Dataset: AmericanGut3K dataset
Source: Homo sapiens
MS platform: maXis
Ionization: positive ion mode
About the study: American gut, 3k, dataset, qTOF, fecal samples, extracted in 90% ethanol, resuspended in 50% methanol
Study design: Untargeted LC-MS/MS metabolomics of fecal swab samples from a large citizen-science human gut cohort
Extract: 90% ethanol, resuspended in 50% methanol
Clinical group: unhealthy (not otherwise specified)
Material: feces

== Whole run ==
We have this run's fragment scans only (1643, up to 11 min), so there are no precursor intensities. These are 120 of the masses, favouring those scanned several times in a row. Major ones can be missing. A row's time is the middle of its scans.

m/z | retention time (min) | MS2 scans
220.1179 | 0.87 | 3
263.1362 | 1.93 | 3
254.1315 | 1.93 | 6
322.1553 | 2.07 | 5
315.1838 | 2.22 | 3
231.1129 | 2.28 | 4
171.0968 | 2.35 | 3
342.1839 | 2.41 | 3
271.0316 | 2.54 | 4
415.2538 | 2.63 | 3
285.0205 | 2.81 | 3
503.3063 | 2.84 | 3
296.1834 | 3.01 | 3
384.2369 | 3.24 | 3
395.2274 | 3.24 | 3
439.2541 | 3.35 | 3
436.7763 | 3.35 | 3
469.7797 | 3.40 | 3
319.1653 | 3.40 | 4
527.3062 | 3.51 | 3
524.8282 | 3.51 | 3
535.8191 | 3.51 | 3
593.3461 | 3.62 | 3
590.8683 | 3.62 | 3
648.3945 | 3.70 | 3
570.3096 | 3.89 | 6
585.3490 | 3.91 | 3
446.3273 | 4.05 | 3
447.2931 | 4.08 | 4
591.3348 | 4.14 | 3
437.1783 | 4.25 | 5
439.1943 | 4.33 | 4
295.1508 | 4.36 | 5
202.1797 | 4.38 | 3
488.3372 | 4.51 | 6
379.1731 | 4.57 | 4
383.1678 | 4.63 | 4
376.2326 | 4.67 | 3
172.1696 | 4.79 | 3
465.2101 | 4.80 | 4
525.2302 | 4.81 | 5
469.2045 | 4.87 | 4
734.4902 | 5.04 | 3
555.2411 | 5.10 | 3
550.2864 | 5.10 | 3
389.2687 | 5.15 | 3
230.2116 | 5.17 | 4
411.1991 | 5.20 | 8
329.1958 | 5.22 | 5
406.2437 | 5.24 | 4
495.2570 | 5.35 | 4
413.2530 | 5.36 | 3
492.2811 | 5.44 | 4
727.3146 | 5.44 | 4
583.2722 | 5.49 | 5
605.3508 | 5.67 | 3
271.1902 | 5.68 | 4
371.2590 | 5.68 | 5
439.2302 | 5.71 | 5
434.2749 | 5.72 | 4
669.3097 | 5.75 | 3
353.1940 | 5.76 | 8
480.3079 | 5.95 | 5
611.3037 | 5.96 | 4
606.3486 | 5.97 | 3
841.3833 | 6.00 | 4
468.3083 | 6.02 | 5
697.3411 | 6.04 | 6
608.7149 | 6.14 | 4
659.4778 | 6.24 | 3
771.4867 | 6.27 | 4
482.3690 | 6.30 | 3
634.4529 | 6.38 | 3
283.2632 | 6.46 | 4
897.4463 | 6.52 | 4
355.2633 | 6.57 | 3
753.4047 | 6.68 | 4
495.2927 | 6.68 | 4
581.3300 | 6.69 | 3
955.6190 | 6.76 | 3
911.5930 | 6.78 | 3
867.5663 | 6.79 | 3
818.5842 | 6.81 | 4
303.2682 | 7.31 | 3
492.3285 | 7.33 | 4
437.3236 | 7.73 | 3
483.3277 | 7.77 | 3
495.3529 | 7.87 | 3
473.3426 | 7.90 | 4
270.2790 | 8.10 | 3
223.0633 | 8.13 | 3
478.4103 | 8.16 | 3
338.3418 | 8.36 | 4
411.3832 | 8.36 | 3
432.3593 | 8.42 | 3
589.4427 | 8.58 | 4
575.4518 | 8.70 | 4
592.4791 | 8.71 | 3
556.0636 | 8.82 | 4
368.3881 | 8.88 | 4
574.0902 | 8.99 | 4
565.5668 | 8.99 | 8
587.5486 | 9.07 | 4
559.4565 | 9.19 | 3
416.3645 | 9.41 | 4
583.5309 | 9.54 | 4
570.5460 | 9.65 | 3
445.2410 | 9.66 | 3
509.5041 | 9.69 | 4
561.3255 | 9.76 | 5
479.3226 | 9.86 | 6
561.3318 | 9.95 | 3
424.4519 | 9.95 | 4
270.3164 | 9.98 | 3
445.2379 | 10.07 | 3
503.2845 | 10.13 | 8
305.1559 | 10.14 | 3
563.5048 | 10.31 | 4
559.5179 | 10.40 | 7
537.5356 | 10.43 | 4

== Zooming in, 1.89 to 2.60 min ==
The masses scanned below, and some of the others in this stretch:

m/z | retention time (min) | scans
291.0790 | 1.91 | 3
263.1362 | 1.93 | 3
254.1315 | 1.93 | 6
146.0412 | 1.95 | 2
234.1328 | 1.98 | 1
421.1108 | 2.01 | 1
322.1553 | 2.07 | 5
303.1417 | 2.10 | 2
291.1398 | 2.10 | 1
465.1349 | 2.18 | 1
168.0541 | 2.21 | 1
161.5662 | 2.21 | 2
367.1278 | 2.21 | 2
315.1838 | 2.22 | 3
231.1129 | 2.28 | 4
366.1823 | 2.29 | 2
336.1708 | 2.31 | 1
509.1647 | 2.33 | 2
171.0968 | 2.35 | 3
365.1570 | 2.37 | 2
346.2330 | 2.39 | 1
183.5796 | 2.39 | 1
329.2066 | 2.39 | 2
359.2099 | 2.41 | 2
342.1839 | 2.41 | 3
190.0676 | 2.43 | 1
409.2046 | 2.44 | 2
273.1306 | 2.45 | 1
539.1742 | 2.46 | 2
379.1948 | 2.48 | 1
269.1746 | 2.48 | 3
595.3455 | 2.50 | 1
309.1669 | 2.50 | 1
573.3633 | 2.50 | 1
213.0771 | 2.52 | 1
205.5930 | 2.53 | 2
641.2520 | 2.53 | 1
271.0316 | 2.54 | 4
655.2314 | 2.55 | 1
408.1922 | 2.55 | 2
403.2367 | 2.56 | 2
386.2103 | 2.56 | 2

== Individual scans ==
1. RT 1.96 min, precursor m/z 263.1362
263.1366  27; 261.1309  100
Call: Best ion formula, uncertain: C12H20N2NaO3+. This ion alone may not settle the call.

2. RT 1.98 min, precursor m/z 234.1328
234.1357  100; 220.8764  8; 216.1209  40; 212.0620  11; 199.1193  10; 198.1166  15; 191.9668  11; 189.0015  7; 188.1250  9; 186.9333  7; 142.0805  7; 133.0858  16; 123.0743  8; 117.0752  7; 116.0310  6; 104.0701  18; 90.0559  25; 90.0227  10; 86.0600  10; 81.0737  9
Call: Neutral losses: H2O to 216.1209. By mass alone: 133.0858 C6H13O3+, 104.0701 C4H10NO2+, 86.0600 C4H8NO+. Formula: undetermined. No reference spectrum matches.

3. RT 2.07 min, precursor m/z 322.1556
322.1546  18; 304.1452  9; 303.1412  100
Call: Best ion formula, uncertain: C19H20N3O2+. A better scan would help confirm this.

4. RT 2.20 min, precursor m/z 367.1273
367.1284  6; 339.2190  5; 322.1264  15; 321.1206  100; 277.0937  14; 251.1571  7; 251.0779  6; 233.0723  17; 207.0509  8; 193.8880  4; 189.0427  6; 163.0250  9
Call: Ion C20H19N2O5+, likely [M+H]+ of C20H18N2O5; structure open. A better scan would help confirm this.
Peaks: m/z 277.0937 C14H15NO5+•; m/z 321.1206 C19H17N2O3+ loss of CH2O2; m/z 367.1284 C20H19N2O5+ precursor

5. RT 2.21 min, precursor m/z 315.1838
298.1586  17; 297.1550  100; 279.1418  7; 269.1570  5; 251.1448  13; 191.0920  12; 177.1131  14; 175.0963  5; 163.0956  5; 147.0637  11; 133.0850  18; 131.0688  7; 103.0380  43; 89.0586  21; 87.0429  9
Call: Reads as magnesium adduct ion (MgC15H31O3S+).

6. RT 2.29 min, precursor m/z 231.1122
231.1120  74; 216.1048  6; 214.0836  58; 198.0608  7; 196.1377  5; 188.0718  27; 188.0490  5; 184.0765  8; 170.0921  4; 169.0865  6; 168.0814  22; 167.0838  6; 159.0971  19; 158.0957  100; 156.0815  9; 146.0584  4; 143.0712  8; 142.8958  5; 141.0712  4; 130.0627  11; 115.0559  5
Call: The ion is C13H15N2O2+. A better scan would help confirm this.

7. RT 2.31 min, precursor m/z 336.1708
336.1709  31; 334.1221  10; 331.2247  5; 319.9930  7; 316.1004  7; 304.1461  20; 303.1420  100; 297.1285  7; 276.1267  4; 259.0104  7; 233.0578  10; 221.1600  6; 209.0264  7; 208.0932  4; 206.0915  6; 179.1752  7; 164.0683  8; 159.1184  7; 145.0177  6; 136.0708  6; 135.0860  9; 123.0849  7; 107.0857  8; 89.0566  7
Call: Best ion formula, uncertain: C20H22N3O2+.

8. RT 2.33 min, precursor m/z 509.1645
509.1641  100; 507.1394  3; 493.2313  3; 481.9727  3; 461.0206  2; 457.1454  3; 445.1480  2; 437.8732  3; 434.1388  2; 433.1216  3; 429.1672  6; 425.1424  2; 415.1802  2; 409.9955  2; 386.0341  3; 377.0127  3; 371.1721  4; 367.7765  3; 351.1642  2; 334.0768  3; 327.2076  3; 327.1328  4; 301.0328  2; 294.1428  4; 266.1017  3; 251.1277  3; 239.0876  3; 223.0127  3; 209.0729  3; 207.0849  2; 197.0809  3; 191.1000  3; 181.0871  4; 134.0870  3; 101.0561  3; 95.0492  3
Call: Best ion formula, uncertain: C22H30NaO12+. A better scan would help confirm this.

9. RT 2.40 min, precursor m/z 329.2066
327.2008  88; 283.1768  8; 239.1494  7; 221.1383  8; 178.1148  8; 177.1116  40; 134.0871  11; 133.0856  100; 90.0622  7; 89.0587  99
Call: By mass alone: 133.0856 C6H13O3+, 89.0587 C4H9O2+. Formula: undetermined. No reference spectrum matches.

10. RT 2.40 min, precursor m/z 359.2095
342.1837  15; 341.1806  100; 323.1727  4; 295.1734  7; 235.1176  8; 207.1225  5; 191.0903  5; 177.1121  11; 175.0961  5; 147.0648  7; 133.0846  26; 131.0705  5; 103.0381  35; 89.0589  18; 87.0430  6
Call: Reads as magnesium adduct ion (MgC17H35O4S+).

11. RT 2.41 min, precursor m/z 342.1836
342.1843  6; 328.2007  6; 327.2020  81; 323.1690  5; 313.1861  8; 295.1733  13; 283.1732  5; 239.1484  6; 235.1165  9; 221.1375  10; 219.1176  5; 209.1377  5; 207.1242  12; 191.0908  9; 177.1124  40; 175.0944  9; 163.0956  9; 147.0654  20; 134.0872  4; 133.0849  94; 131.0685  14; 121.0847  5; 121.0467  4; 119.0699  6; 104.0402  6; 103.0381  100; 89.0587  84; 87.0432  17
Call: Reads as magnesium adduct ion (MgC18H28N3S+).

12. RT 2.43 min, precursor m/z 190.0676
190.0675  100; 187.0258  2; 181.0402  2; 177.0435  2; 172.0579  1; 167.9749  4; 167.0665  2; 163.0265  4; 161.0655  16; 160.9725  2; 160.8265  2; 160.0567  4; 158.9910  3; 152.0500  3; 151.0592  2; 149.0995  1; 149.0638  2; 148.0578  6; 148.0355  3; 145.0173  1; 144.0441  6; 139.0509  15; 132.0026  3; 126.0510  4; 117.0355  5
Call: Neutral losses: CH2O to 160.0567, CH2O2 + H2O to 126.0510. Formula: undetermined. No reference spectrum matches.

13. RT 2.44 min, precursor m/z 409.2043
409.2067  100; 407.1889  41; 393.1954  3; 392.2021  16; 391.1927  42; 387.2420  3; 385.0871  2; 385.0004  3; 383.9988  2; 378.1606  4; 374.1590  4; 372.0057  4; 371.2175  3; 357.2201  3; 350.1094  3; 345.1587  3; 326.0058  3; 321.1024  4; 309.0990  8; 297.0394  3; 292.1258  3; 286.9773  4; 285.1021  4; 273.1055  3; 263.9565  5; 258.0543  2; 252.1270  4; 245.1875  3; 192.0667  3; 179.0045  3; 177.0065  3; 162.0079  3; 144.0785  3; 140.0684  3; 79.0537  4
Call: Neutral losses: H2O to 391.1927, CH5N to 378.1606. Candidate ion formulas, none certain: C25H30ClN2O+ 0.57. If right, neutral C25H29ClN2O, [M+H]+. Under C25H30ClN2O+: assigned product ions: 391.1927 C25H28ClN2+, 378.1606 C24H25ClNO+, 321.1024 C21H18ClO+, 285.1021 C18H18ClO+, 245.1875 C17H25O+, 79.0537 C6H7+. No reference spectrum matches.

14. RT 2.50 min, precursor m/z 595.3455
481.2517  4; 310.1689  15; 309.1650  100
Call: Best ion formula, uncertain: C30H52NaO10+. A better scan would help confirm this.
Peaks: m/z 309.1650 C15H26NaO5+

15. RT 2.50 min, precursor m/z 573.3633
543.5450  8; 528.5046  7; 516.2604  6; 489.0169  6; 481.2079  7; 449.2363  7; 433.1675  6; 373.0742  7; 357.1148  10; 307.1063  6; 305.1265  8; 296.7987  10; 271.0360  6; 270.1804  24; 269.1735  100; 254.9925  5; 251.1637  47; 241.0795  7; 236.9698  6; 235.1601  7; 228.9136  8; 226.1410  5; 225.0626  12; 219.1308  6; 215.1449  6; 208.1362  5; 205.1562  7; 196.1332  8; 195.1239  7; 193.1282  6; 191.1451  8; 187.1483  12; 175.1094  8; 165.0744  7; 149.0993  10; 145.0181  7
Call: Best ion formula, uncertain: C30H53O10+. A better scan would help confirm this.
Peaks: m/z 165.0744 C6H13O5+; m/z 187.1483 C14H19+; m/z 251.1637 C15H23O3+; m/z 269.1735 C15H25O4+; m/z 449.2363 C21H37O10+

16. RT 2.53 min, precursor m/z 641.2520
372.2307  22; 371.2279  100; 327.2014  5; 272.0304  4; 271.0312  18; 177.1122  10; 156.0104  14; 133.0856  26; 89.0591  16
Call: By mass alone: 133.0856 C6H13O3+, 89.0591 C4H9O2+. Formula: undetermined. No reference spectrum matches.

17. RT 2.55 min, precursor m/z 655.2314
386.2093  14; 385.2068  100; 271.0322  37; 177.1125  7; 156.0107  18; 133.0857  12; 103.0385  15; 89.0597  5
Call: By mass alone: 133.0857 C6H13O3+, 103.0385 C4H7O3+, 89.0597 C4H9O2+. Formula: undetermined. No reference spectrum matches.

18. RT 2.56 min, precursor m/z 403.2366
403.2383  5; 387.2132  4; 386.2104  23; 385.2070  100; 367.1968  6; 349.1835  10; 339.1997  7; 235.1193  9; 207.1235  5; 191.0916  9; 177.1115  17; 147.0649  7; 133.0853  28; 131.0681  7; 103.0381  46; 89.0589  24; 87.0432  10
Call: Reads as magnesium adduct ion (MgC14H36N4O6Na+).

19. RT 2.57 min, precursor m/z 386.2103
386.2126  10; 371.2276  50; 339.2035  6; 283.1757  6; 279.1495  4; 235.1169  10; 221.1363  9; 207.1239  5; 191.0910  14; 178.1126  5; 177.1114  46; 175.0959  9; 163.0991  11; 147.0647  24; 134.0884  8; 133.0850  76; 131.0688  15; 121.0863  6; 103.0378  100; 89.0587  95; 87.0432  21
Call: Reads as magnesium adduct ion (MgC13H34N2O9+).

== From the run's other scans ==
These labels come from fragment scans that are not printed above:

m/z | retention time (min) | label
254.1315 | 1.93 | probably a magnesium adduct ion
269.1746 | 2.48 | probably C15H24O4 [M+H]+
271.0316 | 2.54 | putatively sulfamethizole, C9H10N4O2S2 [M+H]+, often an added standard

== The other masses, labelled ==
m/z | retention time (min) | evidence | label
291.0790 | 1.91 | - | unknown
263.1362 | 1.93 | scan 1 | tentatively C12H20N2NaO3+
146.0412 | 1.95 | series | likely a PEG-type polymer or detergent, in a series with steps of C2H4O
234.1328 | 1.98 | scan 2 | unknown
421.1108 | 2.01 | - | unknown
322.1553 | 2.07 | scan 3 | tentatively C19H20N3O2+
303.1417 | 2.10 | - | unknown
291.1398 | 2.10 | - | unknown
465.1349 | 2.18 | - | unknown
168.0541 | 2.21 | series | likely a PEG-type polymer or detergent, in a series with steps of C2H4O
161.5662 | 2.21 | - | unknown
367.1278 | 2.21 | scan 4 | probably C20H18N2O5 [M+H]+
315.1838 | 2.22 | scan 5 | probably a magnesium adduct ion, in a PEG-type series, so probably a contaminant
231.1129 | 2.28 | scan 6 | probably C13H15N2O2+
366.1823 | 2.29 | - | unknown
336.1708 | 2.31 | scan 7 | tentatively C20H22N3O2+
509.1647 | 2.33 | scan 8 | tentatively C22H30NaO12+
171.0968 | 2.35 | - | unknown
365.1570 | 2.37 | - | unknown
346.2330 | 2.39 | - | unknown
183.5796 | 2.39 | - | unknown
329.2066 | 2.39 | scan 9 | unknown
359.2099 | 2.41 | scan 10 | probably a magnesium adduct ion, in a PEG-type series, so probably a contaminant
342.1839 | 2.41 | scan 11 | probably a magnesium adduct ion, in a PEG-type series, so probably a contaminant
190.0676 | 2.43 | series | likely a PEG-type polymer or detergent, in a series with steps of C2H4O
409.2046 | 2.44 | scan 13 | unknown
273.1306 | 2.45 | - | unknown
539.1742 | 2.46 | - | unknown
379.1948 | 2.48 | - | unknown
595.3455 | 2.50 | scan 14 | tentatively C30H52NaO10+
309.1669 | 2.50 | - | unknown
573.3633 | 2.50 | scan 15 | tentatively C30H53O10+
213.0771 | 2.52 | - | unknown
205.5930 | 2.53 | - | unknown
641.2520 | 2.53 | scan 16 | unknown
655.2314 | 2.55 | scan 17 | unknown
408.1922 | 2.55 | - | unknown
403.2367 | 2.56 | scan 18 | probably a magnesium adduct ion, in a PEG-type series, so probably a contaminant
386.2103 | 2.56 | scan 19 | probably a magnesium adduct ion, in a PEG-type series, so probably a contaminant